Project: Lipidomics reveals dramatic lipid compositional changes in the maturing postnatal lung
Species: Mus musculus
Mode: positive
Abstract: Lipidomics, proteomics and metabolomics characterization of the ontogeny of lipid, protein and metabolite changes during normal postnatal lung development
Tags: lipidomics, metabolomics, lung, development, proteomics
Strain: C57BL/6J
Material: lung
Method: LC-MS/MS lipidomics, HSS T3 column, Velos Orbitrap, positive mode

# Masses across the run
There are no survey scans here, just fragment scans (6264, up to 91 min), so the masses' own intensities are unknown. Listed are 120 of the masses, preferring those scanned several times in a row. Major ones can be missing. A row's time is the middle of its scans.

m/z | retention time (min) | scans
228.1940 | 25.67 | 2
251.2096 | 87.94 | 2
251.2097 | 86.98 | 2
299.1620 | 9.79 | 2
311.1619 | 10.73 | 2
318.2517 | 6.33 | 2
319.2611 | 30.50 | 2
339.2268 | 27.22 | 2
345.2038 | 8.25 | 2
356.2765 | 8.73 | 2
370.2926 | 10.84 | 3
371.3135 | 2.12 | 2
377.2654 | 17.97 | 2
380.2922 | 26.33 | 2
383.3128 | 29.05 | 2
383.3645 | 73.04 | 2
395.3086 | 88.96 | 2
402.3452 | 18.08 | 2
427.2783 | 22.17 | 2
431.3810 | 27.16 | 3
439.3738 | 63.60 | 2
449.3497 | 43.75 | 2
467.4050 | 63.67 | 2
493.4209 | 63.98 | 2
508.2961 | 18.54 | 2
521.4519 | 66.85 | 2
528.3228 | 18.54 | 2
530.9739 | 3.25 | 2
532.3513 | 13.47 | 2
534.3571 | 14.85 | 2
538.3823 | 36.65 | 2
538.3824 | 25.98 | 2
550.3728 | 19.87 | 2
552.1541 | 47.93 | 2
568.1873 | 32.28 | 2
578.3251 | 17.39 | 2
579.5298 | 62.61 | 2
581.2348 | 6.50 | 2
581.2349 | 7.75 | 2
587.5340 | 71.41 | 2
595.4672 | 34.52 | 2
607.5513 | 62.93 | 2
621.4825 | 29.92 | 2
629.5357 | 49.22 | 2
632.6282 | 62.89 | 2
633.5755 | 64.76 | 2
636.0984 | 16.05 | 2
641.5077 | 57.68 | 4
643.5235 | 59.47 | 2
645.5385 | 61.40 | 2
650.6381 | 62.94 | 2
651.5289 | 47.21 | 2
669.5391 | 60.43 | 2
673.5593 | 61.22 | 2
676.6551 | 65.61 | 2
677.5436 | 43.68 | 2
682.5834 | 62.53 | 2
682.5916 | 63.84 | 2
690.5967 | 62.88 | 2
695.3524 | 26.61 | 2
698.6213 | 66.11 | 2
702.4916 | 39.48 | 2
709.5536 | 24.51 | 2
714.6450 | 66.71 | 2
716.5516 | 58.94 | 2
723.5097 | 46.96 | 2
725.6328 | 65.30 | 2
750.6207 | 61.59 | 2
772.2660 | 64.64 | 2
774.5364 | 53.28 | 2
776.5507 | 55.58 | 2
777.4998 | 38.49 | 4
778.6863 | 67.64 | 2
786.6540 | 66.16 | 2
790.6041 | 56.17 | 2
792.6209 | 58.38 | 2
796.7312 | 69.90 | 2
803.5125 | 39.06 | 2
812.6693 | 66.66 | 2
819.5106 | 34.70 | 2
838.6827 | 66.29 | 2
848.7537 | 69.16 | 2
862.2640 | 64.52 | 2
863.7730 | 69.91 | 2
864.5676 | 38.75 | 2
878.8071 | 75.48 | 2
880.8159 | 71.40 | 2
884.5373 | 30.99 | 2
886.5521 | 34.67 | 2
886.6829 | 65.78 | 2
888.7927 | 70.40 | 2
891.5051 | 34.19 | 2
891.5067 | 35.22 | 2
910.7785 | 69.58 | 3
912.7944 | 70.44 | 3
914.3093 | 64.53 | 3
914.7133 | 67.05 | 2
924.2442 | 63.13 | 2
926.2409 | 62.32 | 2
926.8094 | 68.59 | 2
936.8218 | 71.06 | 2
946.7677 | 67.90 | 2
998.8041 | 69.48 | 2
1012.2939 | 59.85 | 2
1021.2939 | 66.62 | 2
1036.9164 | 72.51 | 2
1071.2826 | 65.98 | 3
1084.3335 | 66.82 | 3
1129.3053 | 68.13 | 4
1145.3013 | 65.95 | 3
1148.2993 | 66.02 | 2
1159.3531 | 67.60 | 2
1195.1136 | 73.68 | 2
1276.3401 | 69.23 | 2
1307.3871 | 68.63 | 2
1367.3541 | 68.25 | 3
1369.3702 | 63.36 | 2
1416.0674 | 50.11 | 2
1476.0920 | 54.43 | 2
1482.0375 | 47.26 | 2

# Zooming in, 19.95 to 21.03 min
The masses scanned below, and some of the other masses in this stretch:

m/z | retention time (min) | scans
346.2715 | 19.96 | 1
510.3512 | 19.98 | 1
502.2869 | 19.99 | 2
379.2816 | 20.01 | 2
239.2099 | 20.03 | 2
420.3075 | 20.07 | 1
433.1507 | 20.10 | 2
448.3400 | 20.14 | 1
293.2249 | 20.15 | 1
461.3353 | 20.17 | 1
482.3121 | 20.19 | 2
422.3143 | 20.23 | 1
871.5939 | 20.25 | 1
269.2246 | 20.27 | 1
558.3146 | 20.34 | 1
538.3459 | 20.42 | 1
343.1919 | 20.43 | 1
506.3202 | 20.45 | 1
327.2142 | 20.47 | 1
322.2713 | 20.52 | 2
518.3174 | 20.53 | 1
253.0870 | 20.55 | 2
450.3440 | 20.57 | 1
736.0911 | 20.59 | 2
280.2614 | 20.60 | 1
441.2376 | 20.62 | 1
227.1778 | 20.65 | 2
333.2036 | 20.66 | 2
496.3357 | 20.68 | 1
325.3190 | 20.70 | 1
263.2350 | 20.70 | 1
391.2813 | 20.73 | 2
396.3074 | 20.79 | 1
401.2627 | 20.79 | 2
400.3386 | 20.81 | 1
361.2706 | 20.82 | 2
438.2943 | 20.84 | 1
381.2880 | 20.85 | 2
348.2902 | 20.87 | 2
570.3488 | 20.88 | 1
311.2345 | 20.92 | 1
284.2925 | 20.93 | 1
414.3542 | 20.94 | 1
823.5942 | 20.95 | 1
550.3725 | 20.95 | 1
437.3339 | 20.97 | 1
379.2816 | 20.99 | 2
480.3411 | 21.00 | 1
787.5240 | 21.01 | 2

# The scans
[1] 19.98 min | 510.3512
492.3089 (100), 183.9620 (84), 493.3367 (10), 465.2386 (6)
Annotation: Tentative composition C25H53NO7P+. Some main peaks are unassigned, so the spectrum may be mixed.

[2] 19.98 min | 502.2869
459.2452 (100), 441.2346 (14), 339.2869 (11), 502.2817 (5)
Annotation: LPE 18:1, C23H46NO7P, [M+Na]+ (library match). (lysophosphatidylethanolamine).
Assigned peaks:
m/z 502.2817 precursor
m/z 459.2452 C21H41NaO7P+ loss of C2H5N
m/z 441.2346 C21H39NaO6P+ loss of C2H7NO
m/z 339.2869 C21H39O3+

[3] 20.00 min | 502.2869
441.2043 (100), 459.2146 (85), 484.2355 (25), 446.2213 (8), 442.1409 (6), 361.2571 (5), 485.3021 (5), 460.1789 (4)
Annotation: Ion formula C23H46NNaO7P+; adduct and structure open. This scan alone may not settle the call. Some main peaks are unassigned, so the spectrum may be mixed.

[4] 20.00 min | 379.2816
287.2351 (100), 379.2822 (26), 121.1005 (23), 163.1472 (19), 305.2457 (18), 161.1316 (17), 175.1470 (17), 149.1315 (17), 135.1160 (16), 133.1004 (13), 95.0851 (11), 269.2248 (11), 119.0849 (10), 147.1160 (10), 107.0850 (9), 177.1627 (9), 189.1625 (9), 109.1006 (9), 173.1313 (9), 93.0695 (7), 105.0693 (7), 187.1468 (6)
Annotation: C23H39O4+; most likely C23H38O4 as [M+H]+. No structure assigned.
Assigned peaks:
m/z 379.2822 precursor
m/z 305.2457 C20H33O2+ loss of C3H6O2
m/z 287.2351 C20H31O+ loss of C3H8O3
m/z 269.2248 C20H29+
m/z 189.1625 C14H21+
m/z 187.1468 C14H19+
m/z 177.1627 C13H21+
m/z 175.1470 C13H19+
m/z 173.1313 C13H17+
m/z 163.1472 C12H19+
m/z 161.1316 C12H17+
m/z 149.1315 C11H17+
m/z 147.1160 C11H15+
m/z 135.1160 C10H15+
m/z 133.1004 C10H13+
m/z 121.1005 C9H13+
m/z 119.0849 C9H11+
m/z 109.1006 C8H13+
m/z 107.0850 C8H11+
m/z 105.0693 C8H9+
m/z 95.0851 C7H11+
m/z 93.0695 C7H9+

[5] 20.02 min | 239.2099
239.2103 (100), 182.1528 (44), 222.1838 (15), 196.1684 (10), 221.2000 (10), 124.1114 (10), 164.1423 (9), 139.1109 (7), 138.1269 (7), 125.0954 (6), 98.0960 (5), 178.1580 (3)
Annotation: C14H27N2O+; most likely C14H26N2O as [M+H]+. No structure assigned.
Assigned peaks:
m/z 239.2103 precursor
m/z 222.1838 C14H24NO+ loss of NH3
m/z 221.2000 C14H25N2+ loss of H2O
m/z 196.1684 C12H22NO+ loss of C2H5N
m/z 182.1528 C11H20NO+ loss of C3H7N
m/z 178.1580 C12H20N+ loss of C2H7NO
m/z 164.1423 C11H18N+ loss of C3H9NO
m/z 139.1109 C9H15O+
m/z 138.1269 C9H16N+
m/z 125.0954 C8H13O+
m/z 124.1114 C8H14N+
m/z 98.0960 C6H12N+

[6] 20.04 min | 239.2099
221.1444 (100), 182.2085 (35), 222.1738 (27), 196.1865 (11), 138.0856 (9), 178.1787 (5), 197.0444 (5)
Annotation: Ion formula C14H27N2O+; adduct and structure open. This scan alone may not settle the call. Some main peaks are unassigned, so the spectrum may be mixed.

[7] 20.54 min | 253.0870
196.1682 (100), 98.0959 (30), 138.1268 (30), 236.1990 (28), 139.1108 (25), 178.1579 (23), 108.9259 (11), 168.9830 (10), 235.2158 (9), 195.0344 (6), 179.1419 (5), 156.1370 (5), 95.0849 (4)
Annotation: Low-mass fragments fit 139.1108 C9H15O+.

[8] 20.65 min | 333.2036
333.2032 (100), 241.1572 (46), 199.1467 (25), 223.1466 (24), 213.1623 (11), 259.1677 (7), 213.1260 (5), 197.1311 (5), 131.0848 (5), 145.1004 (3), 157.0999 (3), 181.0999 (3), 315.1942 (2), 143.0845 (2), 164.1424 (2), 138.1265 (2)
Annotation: Ion formula C20H29O4+; adduct and structure open.
Assigned peaks:
m/z 333.2032 precursor
m/z 315.1942 C20H27O3+ loss of H2O
m/z 259.1677 C17H23O2+ loss of C3H6O2
m/z 241.1572 C17H21O+ loss of C3H8O3
m/z 223.1466 C17H19+
m/z 213.1623 C16H21+
m/z 213.1260 C15H17O+
m/z 199.1467 C15H19+
m/z 197.1311 C15H17+
m/z 181.0999 C14H13+
m/z 157.0999 C12H13+
m/z 145.1004 C11H13+
m/z 143.0845 C11H11+
m/z 131.0848 C10H11+

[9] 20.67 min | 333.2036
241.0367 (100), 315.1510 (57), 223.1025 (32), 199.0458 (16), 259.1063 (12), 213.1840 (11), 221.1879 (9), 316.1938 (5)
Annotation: Ion formula C20H29O4+; adduct and structure open. This scan alone may not settle the call. Some main peaks are unassigned, so the spectrum may be mixed.

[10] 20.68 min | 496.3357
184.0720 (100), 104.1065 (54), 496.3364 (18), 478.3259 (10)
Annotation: LPC 16:0, C24H50NO7P, [M+H]+; lysophosphatidylcholine by its class-specific fragments.
Assigned peaks:
m/z 496.3364 precursor
m/z 478.3259 C24H49NO6P+ loss of H2O
m/z 184.0720 C5H15NO4P+
m/z 104.1065 C5H14NO+

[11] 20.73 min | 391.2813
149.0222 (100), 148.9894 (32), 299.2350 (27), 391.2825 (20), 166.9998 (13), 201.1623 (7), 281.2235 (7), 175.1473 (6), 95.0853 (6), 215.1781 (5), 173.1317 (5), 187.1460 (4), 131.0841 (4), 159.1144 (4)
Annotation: C24H39O4+; most likely C24H38O4 as [M+H]+. No structure assigned.
Assigned peaks:
m/z 391.2825 precursor
m/z 299.2350 C21H31O+ loss of C3H8O3
m/z 281.2235 C21H29+
m/z 215.1781 C16H23+
m/z 201.1623 C15H21+
m/z 187.1460 C14H19+
m/z 175.1473 C13H19+
m/z 173.1317 C13H17+
m/z 149.0222 C8H5O3+
m/z 131.0841 C10H11+
m/z 95.0853 C7H11+

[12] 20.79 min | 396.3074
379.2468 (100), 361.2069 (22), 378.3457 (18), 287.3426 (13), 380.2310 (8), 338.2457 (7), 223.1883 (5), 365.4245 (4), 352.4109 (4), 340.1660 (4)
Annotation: Tentative composition C23H42NO4+. Some main peaks are unassigned, so the spectrum may be mixed.

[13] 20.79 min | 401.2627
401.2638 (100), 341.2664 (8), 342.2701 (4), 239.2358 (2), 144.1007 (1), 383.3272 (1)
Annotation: A weak lead: MG 20:4, C23H38O4, [M+Na]+. This ion alone may not settle the call.
Assigned peaks:
m/z 401.2638 precursor
m/z 341.2664 C20H37O4+ loss of C3HNa
m/z 239.2358 C16H31O+

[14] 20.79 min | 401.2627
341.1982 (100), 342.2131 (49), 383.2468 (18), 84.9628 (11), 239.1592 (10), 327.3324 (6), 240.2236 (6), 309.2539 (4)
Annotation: Ion formula C23H38NaO4+; adduct and structure open. This ion alone may not settle the call.

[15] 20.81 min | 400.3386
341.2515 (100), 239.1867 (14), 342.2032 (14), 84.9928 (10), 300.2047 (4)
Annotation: Tentative composition C23H46NO4+. This scan alone may not settle the call. Some main peaks are unassigned, so the spectrum may be mixed.

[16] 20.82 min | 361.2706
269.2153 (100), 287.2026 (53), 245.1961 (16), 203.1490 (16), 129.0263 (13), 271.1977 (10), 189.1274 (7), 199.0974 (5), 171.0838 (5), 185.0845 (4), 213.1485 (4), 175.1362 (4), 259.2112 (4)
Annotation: Tentative composition C23H37O3+. Some main peaks are unassigned, so the spectrum may be mixed.

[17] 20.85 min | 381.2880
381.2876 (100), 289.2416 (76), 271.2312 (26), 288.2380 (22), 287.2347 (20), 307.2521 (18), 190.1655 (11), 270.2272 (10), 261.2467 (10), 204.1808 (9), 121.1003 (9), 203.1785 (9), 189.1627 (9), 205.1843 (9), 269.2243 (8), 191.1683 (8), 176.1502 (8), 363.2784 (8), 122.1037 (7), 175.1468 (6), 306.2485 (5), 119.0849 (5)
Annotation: Low-mass fragments fit 121.1003 C9H13+, 119.0849 C9H11+.

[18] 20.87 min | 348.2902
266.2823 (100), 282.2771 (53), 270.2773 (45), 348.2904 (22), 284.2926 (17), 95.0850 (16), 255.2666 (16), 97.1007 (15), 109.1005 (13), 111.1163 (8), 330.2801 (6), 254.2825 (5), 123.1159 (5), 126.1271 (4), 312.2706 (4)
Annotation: C19H42NO2S+; most likely C19H41NO2S as [M+H]+. No structure assigned.
Assigned peaks:
m/z 348.2904 precursor
m/z 330.2801 C19H40NOS+ loss of H2O
m/z 312.2706 C19H38NS+ loss of 2 H2O
m/z 284.2926 C18H38NO+ loss of CH4OS
m/z 282.2771 C18H36NO+
m/z 270.2773 C17H36NO+ loss of C2H6OS
m/z 266.2823 C18H36N+
m/z 255.2666 C17H35O+ loss of C2H7NOS
m/z 254.2825 C17H36N+ loss of C2H6O2S
m/z 126.1271 C8H16N+
m/z 123.1159 C9H15+
m/z 111.1163 C8H15+
m/z 109.1005 C8H13+
m/z 97.1007 C7H13+
m/z 95.0850 C7H11+

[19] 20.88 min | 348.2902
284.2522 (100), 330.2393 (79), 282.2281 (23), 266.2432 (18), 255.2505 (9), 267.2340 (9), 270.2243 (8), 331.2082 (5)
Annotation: Ion formula C19H42NO2S+; adduct and structure open. This scan alone may not settle the call. Some main peaks are unassigned, so the spectrum may be mixed.

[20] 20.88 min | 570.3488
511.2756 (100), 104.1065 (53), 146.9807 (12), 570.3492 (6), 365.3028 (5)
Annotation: A weak lead: LPC 20:2, C28H54NO7P, [M+Na]+.
Assigned peaks:
m/z 570.3492 precursor
m/z 511.2756 C25H45NaO7P+ loss of C3H9N
m/z 365.3028 C23H41O3+
m/z 146.9807 C2H5NaO4P+
m/z 104.1065 C5H14NO+

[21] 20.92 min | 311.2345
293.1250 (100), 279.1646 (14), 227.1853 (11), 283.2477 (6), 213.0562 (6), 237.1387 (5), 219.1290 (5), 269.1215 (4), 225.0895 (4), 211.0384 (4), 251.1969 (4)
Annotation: Ion formula C22H31O+; adduct and structure open. This scan alone may not settle the call. Some main peaks are unassigned, so the spectrum may be mixed.

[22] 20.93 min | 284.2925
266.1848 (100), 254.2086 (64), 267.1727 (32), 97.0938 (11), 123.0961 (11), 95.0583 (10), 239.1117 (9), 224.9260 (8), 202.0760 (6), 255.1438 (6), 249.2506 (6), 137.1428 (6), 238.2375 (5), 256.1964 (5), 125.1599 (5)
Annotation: Tentative composition C18H38NO+. Some main peaks are unassigned, so the spectrum may be mixed.

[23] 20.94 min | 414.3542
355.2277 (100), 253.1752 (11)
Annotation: Tentative composition C24H48NO4+. This scan alone may not settle the call. Some main peaks are unassigned, so the spectrum may be mixed.

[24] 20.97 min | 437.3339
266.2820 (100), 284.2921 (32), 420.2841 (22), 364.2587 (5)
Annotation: Formula candidates: C25H45N2O4+ 0.59. Top candidate: [M+H]+ of C25H44N2O4. If C25H45N2O4+: assigned ions: 284.2921 C18H38NO+, 266.2820 C18H36N+.

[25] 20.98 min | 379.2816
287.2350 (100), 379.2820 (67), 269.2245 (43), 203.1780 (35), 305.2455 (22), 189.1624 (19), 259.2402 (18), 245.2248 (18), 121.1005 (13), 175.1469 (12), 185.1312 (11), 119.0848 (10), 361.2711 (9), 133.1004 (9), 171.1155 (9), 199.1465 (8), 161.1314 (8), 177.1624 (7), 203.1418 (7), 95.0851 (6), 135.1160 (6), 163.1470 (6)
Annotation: C23H39O4+; most likely C23H38O4 as [M+H]+. No structure assigned. Likely class: Glycerolipids.
Assigned peaks:
m/z 379.2820 precursor
m/z 361.2711 C23H37O3+ loss of H2O
m/z 305.2455 C20H33O2+ loss of C3H6O2
m/z 287.2350 C20H31O+ loss of C3H8O3
m/z 269.2245 C20H29+
m/z 259.2402 C19H31+
m/z 245.2248 C18H29+
m/z 203.1780 C15H23+
m/z 203.1418 C14H19O+
m/z 199.1465 C15H19+
m/z 189.1624 C14H21+
m/z 185.1312 C14H17+
m/z 177.1624 C13H21+
m/z 175.1469 C13H19+
m/z 171.1155 C13H15+
m/z 163.1470 C12H19+
m/z 161.1314 C12H17+
m/z 135.1160 C10H15+
m/z 133.1004 C10H13+
m/z 121.1005 C9H13+
m/z 119.0848 C9H11+
m/z 95.0851 C7H11+

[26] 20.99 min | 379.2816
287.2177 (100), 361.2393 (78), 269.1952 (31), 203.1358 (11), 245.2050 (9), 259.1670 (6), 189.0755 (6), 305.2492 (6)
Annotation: Ion formula C23H39O4+; adduct and structure open. This scan alone may not settle the call. Some main peaks are unassigned, so the spectrum may be mixed.

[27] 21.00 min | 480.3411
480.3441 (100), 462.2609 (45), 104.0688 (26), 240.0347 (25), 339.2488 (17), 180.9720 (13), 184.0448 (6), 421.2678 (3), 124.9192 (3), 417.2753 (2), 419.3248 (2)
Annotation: Tentative composition C24H51NO6P+. This scan alone may not settle the call.

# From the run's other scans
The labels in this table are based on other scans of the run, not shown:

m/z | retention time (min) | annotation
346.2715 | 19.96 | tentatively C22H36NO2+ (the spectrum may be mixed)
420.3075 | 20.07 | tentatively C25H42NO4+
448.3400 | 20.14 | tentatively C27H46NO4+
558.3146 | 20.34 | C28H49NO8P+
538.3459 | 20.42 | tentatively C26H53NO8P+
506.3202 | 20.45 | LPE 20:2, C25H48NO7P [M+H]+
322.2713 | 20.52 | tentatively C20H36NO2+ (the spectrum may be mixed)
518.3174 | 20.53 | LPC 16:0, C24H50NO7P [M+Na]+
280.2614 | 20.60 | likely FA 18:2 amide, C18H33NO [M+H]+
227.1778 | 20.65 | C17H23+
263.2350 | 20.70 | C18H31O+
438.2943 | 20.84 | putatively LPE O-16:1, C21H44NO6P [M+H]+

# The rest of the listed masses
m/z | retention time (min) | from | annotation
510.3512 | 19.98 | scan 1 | tentatively C25H53NO7P+ (the spectrum may be mixed)
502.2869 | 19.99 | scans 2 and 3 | putatively LPE 18:1, C23H46NO7P [M+Na]+
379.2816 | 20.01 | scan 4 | probably C23H38O4 [M+H]+
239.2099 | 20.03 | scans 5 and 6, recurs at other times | probably C14H26N2O [M+H]+ (perhaps background, or a peak's tail)
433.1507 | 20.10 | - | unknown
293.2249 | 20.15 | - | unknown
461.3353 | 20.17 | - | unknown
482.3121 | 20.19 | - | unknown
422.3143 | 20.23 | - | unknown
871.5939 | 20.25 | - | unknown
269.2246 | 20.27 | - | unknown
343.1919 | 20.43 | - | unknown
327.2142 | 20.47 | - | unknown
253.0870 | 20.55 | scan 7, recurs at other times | unknown (perhaps background, or a peak's tail)
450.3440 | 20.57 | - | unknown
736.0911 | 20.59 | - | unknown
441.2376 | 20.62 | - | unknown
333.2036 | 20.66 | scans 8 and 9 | C20H29O4+
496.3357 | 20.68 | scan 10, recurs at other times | LPC 16:0, C24H50NO7P [M+H]+ (perhaps background, or a peak's tail)
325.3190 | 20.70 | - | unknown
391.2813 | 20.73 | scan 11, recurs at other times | probably C24H38O4 [M+H]+ (perhaps background, or a peak's tail)
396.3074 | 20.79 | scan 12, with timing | probably [M+NH4]+ of the molecule that gives 401.2627 (tentatively MG 20:4)
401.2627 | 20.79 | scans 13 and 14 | tentatively MG 20:4, C23H38O4 [M+Na]+
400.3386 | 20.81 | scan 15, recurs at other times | tentatively C23H46NO4+ (the spectrum may be mixed) (perhaps background, or a peak's tail)
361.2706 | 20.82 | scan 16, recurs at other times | tentatively C23H37O3+ (the spectrum may be mixed) (perhaps background, or a peak's tail)
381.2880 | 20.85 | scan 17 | unknown
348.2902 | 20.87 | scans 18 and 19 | probably C19H41NO2S [M+H]+
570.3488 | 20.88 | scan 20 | tentatively LPC 20:2, C28H54NO7P [M+Na]+
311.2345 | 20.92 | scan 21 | probably C22H31O+ (the spectrum may be mixed)
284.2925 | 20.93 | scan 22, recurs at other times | tentatively C18H38NO+ (the spectrum may be mixed) (perhaps background, or a peak's tail)
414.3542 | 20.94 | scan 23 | tentatively C24H48NO4+ (the spectrum may be mixed)
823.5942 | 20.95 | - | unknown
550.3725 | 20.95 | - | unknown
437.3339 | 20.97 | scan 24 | unknown
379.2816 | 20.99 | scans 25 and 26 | probably C23H38O4 [M+H]+
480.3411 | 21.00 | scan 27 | tentatively C24H51NO6P+
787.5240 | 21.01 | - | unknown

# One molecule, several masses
- At 20.79 min, 2 masses probably come from one molecule, tentatively MG 20:4 (C23H38O4): 401.2627 [M+Na]+ and 396.3074 [M+NH4]+.